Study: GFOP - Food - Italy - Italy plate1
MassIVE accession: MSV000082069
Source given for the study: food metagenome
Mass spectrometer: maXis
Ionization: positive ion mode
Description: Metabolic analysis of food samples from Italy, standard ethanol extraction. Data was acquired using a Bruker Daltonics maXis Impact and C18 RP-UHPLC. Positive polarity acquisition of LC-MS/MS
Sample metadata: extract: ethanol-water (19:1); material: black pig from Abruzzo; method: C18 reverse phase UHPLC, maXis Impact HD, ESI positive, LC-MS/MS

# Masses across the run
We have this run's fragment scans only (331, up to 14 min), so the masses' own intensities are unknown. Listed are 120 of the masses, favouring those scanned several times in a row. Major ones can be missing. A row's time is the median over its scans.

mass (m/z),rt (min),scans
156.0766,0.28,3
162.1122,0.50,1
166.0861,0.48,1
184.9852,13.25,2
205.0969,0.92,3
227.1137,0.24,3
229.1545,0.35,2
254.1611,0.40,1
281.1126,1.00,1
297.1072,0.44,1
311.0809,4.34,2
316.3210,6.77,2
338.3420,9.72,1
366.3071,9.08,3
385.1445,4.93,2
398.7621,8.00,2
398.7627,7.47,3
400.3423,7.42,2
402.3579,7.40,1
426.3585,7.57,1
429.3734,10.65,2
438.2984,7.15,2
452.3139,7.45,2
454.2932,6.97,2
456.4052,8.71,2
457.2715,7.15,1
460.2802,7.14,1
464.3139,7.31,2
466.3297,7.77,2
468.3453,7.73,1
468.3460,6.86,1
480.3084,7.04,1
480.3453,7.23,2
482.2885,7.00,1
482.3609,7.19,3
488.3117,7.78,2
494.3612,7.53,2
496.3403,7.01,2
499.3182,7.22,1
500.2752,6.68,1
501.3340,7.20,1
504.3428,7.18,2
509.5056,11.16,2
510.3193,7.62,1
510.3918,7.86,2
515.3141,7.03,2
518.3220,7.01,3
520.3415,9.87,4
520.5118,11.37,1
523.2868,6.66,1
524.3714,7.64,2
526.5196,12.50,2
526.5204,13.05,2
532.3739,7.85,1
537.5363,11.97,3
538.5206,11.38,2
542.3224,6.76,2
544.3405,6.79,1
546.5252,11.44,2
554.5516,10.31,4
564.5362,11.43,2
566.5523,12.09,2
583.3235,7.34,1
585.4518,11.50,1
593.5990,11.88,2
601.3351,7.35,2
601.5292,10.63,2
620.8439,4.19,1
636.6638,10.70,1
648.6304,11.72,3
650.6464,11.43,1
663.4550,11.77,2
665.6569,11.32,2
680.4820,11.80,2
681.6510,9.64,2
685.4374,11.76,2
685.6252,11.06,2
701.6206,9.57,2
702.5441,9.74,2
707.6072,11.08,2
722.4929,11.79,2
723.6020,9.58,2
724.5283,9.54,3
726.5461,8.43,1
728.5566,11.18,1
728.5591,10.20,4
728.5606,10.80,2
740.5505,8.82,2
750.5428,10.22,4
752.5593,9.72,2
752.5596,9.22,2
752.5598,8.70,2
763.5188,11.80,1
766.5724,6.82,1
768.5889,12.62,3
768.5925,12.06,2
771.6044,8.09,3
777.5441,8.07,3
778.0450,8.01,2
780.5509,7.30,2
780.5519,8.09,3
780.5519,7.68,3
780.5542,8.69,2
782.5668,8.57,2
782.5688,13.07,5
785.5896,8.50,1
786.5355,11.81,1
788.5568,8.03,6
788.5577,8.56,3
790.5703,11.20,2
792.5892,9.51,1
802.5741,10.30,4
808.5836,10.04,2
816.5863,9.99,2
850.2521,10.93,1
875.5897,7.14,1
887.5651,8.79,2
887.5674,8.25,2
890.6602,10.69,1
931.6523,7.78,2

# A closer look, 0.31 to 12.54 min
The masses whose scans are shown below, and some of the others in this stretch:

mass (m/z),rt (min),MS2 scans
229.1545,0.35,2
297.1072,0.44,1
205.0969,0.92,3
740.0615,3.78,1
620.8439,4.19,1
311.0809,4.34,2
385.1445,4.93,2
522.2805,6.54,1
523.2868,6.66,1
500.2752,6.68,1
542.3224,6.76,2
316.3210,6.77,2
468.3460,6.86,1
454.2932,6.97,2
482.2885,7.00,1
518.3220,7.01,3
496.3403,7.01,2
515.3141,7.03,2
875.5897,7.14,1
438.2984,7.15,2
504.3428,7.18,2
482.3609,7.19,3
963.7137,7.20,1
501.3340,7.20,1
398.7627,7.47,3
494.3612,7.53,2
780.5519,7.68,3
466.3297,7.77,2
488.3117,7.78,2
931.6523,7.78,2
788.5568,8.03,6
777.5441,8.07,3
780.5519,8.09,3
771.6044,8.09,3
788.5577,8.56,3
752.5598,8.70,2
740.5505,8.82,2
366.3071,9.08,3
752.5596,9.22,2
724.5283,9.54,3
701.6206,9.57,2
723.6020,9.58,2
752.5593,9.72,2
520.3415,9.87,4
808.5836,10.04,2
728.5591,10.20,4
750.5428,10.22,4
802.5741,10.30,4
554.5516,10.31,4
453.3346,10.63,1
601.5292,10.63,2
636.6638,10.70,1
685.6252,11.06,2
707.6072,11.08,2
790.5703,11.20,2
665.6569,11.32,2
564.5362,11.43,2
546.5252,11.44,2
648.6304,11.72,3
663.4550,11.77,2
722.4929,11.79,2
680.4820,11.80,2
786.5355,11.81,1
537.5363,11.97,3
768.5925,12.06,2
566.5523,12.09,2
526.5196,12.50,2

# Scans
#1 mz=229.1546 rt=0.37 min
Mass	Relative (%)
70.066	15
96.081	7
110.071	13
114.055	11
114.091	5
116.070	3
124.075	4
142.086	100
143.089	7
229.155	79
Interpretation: [M]+ of C11H21N2O3; best candidate, uncertain: Tmap, CC(C(=O)N1CCCC1C(=O)[O-])[N+](C)(C)C.
Candidates, with the chance of each: Tmap, CC(C(=O)N1CCCC1C(=O)[O-])[N+](C)(C)C as [M]+ (0.67) | C[N+](C)(C)CCC(=O)N1CCCC1C(=O)O as [M]+ (in silico) (0.03) | something else (0.30)
Peak assignments: m/z 229.155 C11H21N2O3+ (precursor) | m/z 142.086 C7H12NO2+ loss of C4H9NO | m/z 114.091 C6H12NO+ | m/z 114.055 C5H8NO2+ | m/z 96.081 C6H10N+ | m/z 70.066 C4H8N+

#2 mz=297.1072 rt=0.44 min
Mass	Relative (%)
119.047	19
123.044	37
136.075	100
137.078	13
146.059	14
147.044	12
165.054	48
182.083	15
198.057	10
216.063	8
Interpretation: Likely Aspartyltyrosine, NC(CC(=O)O)C(=O)NC(Cc1ccc(O)cc1)C(=O)O or a close isomer (C13H16N2O6, [M+H]+). Likely class: Carboxylic acids and derivatives.
Peak assignments: m/z 182.083 C12H10N2+• | m/z 165.054 C9H9O3+ | m/z 147.044 C9H7O2+ | m/z 146.059 C9H8NO+ | m/z 136.075 C8H10NO+ | m/z 123.044 C7H7O2+

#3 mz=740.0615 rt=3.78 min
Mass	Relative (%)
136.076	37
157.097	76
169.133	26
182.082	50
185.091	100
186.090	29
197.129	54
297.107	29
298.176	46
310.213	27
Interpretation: Small ions: 136.076 C8H10NO+. No confident formula. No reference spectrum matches.

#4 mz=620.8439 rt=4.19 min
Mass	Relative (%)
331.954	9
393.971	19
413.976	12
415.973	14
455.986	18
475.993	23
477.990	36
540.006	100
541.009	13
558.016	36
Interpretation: Reads as inorganic or metal-containing ion.

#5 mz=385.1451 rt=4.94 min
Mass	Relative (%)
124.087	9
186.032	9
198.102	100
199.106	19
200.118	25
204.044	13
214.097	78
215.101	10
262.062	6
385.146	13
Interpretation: Likely formula C18H20N6O2S ([M+H]+, ion C18H21N6O2S+).

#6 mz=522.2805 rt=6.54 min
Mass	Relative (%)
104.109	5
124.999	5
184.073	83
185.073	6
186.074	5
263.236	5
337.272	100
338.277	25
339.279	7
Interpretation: A weak lead: LPS 18:2, C24H44NO9P, [M+H]+.
Peak assignments: m/z 337.272 C21H37O3+ | m/z 263.236 C18H31O+ | m/z 124.999 C2H6O4P+

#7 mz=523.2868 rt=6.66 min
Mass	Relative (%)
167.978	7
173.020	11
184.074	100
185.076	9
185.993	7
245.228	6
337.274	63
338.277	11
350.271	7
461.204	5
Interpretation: A weak lead: LPS 18:2, C24H44NO9P, [M+H]+. The selected precursor is its M+1 isotope peak.

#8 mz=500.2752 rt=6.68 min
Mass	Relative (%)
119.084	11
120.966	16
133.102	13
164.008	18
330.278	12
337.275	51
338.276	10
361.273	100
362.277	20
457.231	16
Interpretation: A weak lead: LPE 18:2, C23H44NO7P, [M+Na]+.
Peak assignments: m/z 457.231 C21H39NaO7P+ loss of C2H5N | m/z 337.275 C21H37O3+ | m/z 164.008 C2H8NNaO4P+ | m/z 133.102 C10H13+

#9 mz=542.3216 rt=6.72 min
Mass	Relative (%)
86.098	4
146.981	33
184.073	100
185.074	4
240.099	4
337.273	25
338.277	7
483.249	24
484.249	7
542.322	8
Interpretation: Tentative composition C26H50NNaO7P+. Likely class: Glycerophospholipids.
Peak assignments: m/z 542.322 C26H50NNaO7P+ (precursor) | m/z 483.249 C23H41NaO7P+ loss of C3H9N | m/z 146.981 C2H5NaO4P+

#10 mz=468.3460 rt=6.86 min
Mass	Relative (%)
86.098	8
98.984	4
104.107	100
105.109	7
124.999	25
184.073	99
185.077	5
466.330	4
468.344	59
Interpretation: A weak lead: LPC O-15:0, C23H50NO6P, [M+H]+.
Peak assignments: m/z 468.344 C23H51NO6P+ (precursor) | m/z 104.107 C5H14NO+ | m/z 98.984 H4O4P+

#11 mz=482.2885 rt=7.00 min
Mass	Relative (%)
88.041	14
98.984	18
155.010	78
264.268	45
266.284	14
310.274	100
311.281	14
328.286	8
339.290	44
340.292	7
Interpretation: A weak lead: LPS O-16:1, C22H44NO8P, [M+H]+.
Peak assignments: m/z 339.290 C21H39O3+ | m/z 328.286 C19H38NO3+ | m/z 310.274 C19H36NO2+ | m/z 266.284 C18H36N+ | m/z 264.268 C18H34N+ | m/z 155.010 C3H8O5P+ | m/z 98.984 H4O4P+

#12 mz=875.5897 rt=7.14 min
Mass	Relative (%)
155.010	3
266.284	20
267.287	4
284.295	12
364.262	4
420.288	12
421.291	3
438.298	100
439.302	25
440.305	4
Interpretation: Tentative composition C42H89N2O12P2+.
Peak assignments: m/z 420.288 C21H43NO5P+ | m/z 284.295 C18H38NO+ | m/z 266.284 C18H36N+

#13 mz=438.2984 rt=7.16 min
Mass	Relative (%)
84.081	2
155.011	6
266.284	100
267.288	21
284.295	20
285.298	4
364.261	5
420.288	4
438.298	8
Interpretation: Lipid LPE O-16:1 (C21H44NO6P, [M+H]+), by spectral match. Class: ether lysophosphatidylethanolamine.
Peak assignments: m/z 438.298 C21H45NO6P+ (precursor) | m/z 420.288 C21H43NO5P+ loss of H2O | m/z 364.261 C18H39NO4P+ loss of C3H6O2 | m/z 284.295 C18H38NO+ | m/z 266.284 C18H36N+ | m/z 155.011 C3H8O5P+ | m/z 84.081 C5H10N+

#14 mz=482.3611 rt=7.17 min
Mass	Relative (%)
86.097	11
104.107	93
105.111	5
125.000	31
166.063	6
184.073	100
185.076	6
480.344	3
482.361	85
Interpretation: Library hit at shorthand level: LPC O-16:0 | C24H52NO6P | [M+H]+. The spectrum gives chain length, not branching or attachment site. (ether lysophosphatidylcholine).
Peak assignments: m/z 482.361 C24H53NO6P+ (precursor) | m/z 166.063 C5H13NO3P+ | m/z 125.000 C2H6O4P+ | m/z 104.107 C5H14NO+ | m/z 86.097 C5H12N+

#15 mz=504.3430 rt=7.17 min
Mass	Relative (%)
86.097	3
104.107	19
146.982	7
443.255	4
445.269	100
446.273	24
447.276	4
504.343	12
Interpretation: Appears at about the same time as scan 14, and together they fit one molecule, C24H52NO6P, as [M+H]+ there and [M+Na]+ here. A weak lead: LPC O-16:0, C24H52NO6P, [M+Na]+.
Peak assignments: m/z 504.343 C24H52NNaO6P+ (precursor) | m/z 445.269 C21H43NaO6P+ loss of C3H9N | m/z 146.982 C2H5NaO4P+ | m/z 104.107 C5H14NO+

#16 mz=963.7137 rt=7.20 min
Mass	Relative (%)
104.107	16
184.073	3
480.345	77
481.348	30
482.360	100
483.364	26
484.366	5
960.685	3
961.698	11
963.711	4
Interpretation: Elutes with scan 14, and the two masses fit one molecule, C24H52NO6P, as [M+H]+ there and [2M+H]+ here. That would make the ion C48H105N2O12P2+.
Peak assignments: m/z 963.711 C48H105N2O12P2+ (precursor) | m/z 482.360 C24H53NO6P+ | m/z 104.107 C5H14NO+

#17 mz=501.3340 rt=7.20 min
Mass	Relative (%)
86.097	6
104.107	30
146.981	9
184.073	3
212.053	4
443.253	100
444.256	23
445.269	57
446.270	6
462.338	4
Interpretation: Small ions: 104.107 C5H14NO+, 86.097 C5H12N+. No confident formula. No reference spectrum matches.

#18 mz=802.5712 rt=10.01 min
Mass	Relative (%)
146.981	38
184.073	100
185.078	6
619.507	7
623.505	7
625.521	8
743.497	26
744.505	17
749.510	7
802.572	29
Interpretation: Tentative composition C45H82NNaO7P+.
Peak assignments: m/z 802.572 C45H82NNaO7P+ (precursor) | m/z 744.505 C42H74NaO7P+• | m/z 743.497 C42H73NaO7P+ loss of C3H9N | m/z 625.521 C41H69O4+ | m/z 623.505 C41H67O4+ | m/z 146.981 C2H5NaO4P+

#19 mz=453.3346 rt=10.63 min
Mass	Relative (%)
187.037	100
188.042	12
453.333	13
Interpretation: Tentative composition C28H46NaO3+. Another ion of the same compound would help confirm this.
Peak assignments: m/z 453.333 C28H46NaO3+ (precursor) | m/z 187.037 C9H8NaO3+

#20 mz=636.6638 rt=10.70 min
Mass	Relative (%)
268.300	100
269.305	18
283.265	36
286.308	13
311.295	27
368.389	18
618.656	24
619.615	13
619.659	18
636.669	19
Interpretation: Tentative composition C42H86NO2+.
Candidates for C42H85NO2 [M+H]+, with the chance of each: N-(1-hydroxyoctadecan-2-yl)tetracosanamide, CCCCCCCCCCCCCCCCCCCCCCCC(=O)NC(CO)CCCCCCCCCCCCCCCC (0.13) | N-[(2S,3R)-3-hydroxyoctadecan-2-yl]tetracosanamide, CCCCCCCCCCCCCCCCCCCCCCCC(=O)NC(C)C(O)CCCCCCCCCCCCCCC (0.13) | something else (0.74)
Peak assignments: m/z 636.669 C42H86NO2+ (precursor) | m/z 618.656 C42H84NO+ loss of H2O | m/z 368.389 C24H50NO+ | m/z 311.295 C20H39O2+ | m/z 283.265 C18H35O2+ | m/z 268.300 C18H38N+

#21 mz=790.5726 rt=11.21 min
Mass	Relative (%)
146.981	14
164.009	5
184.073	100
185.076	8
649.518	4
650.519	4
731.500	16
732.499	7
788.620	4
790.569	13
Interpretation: Tentative composition C44H82NNaO7P+. Likely class: Glycerophospholipids.
Peak assignments: m/z 790.569 C44H82NNaO7P+ (precursor) | m/z 731.500 C41H73NaO7P+ loss of C3H9N | m/z 164.009 C2H8NNaO4P+ | m/z 146.981 C2H5NaO4P+

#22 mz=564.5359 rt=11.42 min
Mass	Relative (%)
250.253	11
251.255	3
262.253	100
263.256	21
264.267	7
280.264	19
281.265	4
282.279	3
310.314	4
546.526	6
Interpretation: A weak lead: Cer 36:2;O2, C36H69NO3, [M+H]+.
Peak assignments: m/z 546.526 C36H68NO2+ loss of H2O | m/z 280.264 C18H34NO+ | m/z 262.253 C18H32N+ | m/z 250.253 C17H32N+

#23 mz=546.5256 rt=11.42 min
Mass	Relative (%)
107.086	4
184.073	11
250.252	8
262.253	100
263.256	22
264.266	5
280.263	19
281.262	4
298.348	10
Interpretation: Elutes with scan 22, and the two masses fit one molecule, C36H69NO3, as [M+H]+ there and [M+H-H2O]+ here. A weak lead: Cer 36:2;O2, C36H69NO3, [M+H-H2O]+.
Peak assignments: m/z 298.348 C20H44N+ | m/z 280.263 C18H34NO+ | m/z 262.253 C18H32N+ | m/z 250.252 C17H32N+

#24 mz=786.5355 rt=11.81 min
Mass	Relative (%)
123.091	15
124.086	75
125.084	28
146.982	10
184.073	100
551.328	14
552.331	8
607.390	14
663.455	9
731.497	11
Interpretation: Small ions: 124.086 C6H10N3+, 123.091 C7H11N2+. No confident formula. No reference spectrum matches.

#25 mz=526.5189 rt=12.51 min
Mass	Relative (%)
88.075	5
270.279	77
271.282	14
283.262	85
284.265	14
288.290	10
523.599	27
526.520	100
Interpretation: Tentative composition C33H68NO3+. This spectrum alone may not be enough to confirm it.
Peak assignments: m/z 526.520 C33H68NO3+ (precursor) | m/z 288.290 C17H38NO2+ | m/z 283.262 C18H35O2+ | m/z 270.279 C17H36NO+ | m/z 88.075 C4H10NO+

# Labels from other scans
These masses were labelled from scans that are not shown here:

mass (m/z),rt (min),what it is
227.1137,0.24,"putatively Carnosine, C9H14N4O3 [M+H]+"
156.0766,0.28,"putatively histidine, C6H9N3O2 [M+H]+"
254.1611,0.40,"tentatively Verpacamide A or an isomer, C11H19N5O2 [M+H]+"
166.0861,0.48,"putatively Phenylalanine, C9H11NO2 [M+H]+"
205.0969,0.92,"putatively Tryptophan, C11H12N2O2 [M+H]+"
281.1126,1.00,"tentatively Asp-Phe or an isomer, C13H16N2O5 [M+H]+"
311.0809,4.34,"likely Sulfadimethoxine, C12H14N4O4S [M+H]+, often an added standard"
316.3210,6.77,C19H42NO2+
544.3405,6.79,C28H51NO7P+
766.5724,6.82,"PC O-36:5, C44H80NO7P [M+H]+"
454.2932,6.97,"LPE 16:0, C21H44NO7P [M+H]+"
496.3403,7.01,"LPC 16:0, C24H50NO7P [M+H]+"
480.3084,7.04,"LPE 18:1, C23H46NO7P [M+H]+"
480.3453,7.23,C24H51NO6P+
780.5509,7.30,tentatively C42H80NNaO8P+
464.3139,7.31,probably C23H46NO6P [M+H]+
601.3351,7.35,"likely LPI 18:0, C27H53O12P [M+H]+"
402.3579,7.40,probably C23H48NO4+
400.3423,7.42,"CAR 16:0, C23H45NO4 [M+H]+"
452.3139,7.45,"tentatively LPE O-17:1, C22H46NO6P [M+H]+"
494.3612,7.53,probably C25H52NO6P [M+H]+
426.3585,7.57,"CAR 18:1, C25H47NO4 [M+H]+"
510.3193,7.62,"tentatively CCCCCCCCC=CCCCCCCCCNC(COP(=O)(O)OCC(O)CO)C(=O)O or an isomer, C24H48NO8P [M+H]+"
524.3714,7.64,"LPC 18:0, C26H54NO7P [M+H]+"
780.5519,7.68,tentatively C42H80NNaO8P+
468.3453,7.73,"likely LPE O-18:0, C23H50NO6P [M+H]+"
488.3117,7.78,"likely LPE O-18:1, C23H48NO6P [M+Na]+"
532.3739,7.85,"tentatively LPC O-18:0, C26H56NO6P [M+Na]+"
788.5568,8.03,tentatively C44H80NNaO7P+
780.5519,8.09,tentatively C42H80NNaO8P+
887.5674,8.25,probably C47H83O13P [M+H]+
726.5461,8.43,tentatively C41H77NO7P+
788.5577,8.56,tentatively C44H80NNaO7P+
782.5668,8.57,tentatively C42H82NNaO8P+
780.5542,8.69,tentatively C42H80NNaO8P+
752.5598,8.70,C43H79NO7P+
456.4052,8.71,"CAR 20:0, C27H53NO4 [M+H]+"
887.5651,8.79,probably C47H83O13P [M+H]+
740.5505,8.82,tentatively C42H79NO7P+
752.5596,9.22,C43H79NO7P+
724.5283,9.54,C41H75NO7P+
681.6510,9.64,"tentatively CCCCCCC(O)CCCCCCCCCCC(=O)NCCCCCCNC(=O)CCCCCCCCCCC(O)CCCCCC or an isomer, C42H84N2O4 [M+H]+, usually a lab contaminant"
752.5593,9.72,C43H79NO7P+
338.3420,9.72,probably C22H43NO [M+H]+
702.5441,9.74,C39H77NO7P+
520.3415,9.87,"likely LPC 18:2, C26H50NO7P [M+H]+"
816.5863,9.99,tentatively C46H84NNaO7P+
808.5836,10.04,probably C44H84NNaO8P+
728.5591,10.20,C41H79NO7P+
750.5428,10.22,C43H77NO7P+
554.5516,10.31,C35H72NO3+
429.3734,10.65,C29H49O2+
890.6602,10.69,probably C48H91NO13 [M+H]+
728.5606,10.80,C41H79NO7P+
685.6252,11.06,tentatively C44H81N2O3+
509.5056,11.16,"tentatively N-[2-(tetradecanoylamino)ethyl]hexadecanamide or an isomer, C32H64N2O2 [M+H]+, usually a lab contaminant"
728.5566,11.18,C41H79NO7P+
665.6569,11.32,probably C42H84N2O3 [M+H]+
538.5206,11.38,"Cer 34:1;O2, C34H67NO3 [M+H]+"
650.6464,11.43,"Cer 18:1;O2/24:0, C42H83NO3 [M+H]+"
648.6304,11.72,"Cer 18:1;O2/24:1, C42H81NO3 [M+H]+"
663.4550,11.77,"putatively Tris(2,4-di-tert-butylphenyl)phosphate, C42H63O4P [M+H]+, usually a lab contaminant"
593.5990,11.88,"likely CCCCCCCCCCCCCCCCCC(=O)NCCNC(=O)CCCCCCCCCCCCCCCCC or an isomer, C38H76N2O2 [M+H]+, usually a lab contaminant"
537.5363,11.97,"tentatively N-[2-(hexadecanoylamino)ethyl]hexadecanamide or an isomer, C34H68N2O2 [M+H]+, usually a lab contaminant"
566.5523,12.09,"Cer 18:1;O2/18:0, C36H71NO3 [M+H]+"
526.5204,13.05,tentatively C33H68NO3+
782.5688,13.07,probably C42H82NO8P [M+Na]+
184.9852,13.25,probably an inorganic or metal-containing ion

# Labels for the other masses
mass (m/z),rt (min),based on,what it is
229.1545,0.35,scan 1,"tentatively Tmap, C11H21N2O3 [M]+"
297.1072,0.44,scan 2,"likely Aspartyltyrosine or an isomer, C13H16N2O6 [M+H]+"
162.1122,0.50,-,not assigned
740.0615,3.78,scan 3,not assigned
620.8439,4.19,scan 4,probably an inorganic or metal-containing ion
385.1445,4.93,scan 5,probably C18H20N6O2S [M+H]+
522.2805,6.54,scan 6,"tentatively LPS 18:2, C24H44NO9P [M+H]+"
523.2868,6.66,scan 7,perhaps an isotope peak of C24H45NO9P+
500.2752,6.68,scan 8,"tentatively LPE 18:2, C23H44NO7P [M+Na]+"
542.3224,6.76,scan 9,tentatively C26H50NNaO7P+
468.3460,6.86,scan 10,"tentatively LPC O-15:0, C23H50NO6P [M+H]+"
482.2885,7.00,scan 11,"tentatively LPS O-16:1, C22H44NO8P [M+H]+"
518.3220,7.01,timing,probably [M+Na]+ of the molecule that gives 496.3403 (LPC 16:0)
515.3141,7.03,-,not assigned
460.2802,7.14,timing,probably [M+Na]+ of the molecule that gives 438.2984 (putatively LPE O-16:1)
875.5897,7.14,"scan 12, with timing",probably [2M+H]+ of the molecule that gives 438.2984 (putatively LPE O-16:1)
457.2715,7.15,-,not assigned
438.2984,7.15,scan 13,"putatively LPE O-16:1, C21H44NO6P [M+H]+"
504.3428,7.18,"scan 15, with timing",probably [M+Na]+ of the molecule that gives 482.3609 (putatively LPC O-16:0)
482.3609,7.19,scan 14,"putatively LPC O-16:0, C24H52NO6P [M+H]+"
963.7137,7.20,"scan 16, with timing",probably [2M+H]+ of the molecule that gives 482.3609 (putatively LPC O-16:0)
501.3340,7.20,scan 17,not assigned
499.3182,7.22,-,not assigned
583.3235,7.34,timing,probably [M+H-H2O]+ of the molecule that gives 601.3351 (likely LPI 18:0)
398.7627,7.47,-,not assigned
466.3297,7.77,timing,probably [M+H]+ of the molecule that gives 488.3117 (likely LPE O-18:1)
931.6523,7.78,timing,probably [2M+H]+ of the molecule that gives 488.3117 (likely LPE O-18:1)
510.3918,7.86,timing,probably [M+H]+ of the molecule that gives 532.3739 (tentatively LPC O-18:0)
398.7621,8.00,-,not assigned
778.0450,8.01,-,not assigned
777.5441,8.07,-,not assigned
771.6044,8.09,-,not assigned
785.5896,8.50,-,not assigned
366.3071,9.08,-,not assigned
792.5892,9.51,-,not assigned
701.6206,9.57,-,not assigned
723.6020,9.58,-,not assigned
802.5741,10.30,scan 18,tentatively C45H82NNaO7P+
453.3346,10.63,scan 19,tentatively C28H46NaO3+
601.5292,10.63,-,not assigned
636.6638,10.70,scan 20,tentatively C42H86NO2+
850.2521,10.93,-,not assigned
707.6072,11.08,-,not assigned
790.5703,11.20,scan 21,tentatively C44H82NNaO7P+
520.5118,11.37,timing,probably [M+H-H2O]+ of the molecule that gives 538.5206 (Cer 34:1;O2)
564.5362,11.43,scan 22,"tentatively Cer 36:2;O2, C36H69NO3 [M+H]+"
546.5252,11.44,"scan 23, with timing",probably [M+H-H2O]+ of the molecule that gives 564.5362 (tentatively Cer 36:2;O2)
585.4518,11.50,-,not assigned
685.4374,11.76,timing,"probably [M+Na]+ of the molecule that gives 663.4550 (putatively Tris(2,4-di-tert-butylphenyl)phosphate), usually a lab contaminant"
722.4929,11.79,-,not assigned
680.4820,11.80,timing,"probably [M+NH4]+ of the molecule that gives 663.4550 (putatively Tris(2,4-di-tert-butylphenyl)phosphate), usually a lab contaminant"
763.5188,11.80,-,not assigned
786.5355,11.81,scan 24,not assigned
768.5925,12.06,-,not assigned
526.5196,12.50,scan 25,tentatively C33H68NO3+
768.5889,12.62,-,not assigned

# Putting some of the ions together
- At 7.01 min, 2 masses probably come from one molecule, LPC 16:0 (C24H50NO7P): 496.3403 [M+H]+ and 518.3220 [M+Na]+.
- At 7.15 min, 3 masses probably come from one molecule, putatively LPE O-16:1 (C21H44NO6P): 438.2984 [M+H]+, 460.2802 [M+Na]+ and 875.5897 [2M+H]+.
- At 7.19 min, 3 masses probably come from one molecule, putatively LPC O-16:0 (C24H52NO6P): 482.3609 [M+H]+, 504.3428 [M+Na]+ and 963.7137 [2M+H]+.
- At 7.35 min, 2 masses probably come from one molecule, likely LPI 18:0 (C27H53O12P): 601.3351 [M+H]+ and 583.3235 [M+H-H2O]+.
- At 7.78 min, 3 masses probably come from one molecule, likely LPE O-18:1 (C23H48NO6P): 488.3117 [M+Na]+, 466.3297 [M+H]+ and 931.6523 [2M+H]+.
- At 7.85 min, 2 masses probably come from one molecule, tentatively LPC O-18:0 (C26H56NO6P): 532.3739 [M+Na]+ and 510.3918 [M+H]+.
- At 11.38 min, 2 masses probably come from one molecule, Cer 34:1;O2 (C34H67NO3): 538.5206 [M+H]+ and 520.5118 [M+H-H2O]+.
- At 11.43 min, 2 masses probably come from one molecule, tentatively Cer 36:2;O2 (C36H69NO3): 564.5362 [M+H]+ and 546.5252 [M+H-H2O]+.
- At 11.77 min, 3 masses probably come from one molecule, putatively Tris(2,4-di-tert-butylphenyl)phosphate (C42H63O4P), usually a lab contaminant: 663.4550 [M+H]+, 685.4374 [M+Na]+ and 680.4820 [M+NH4]+.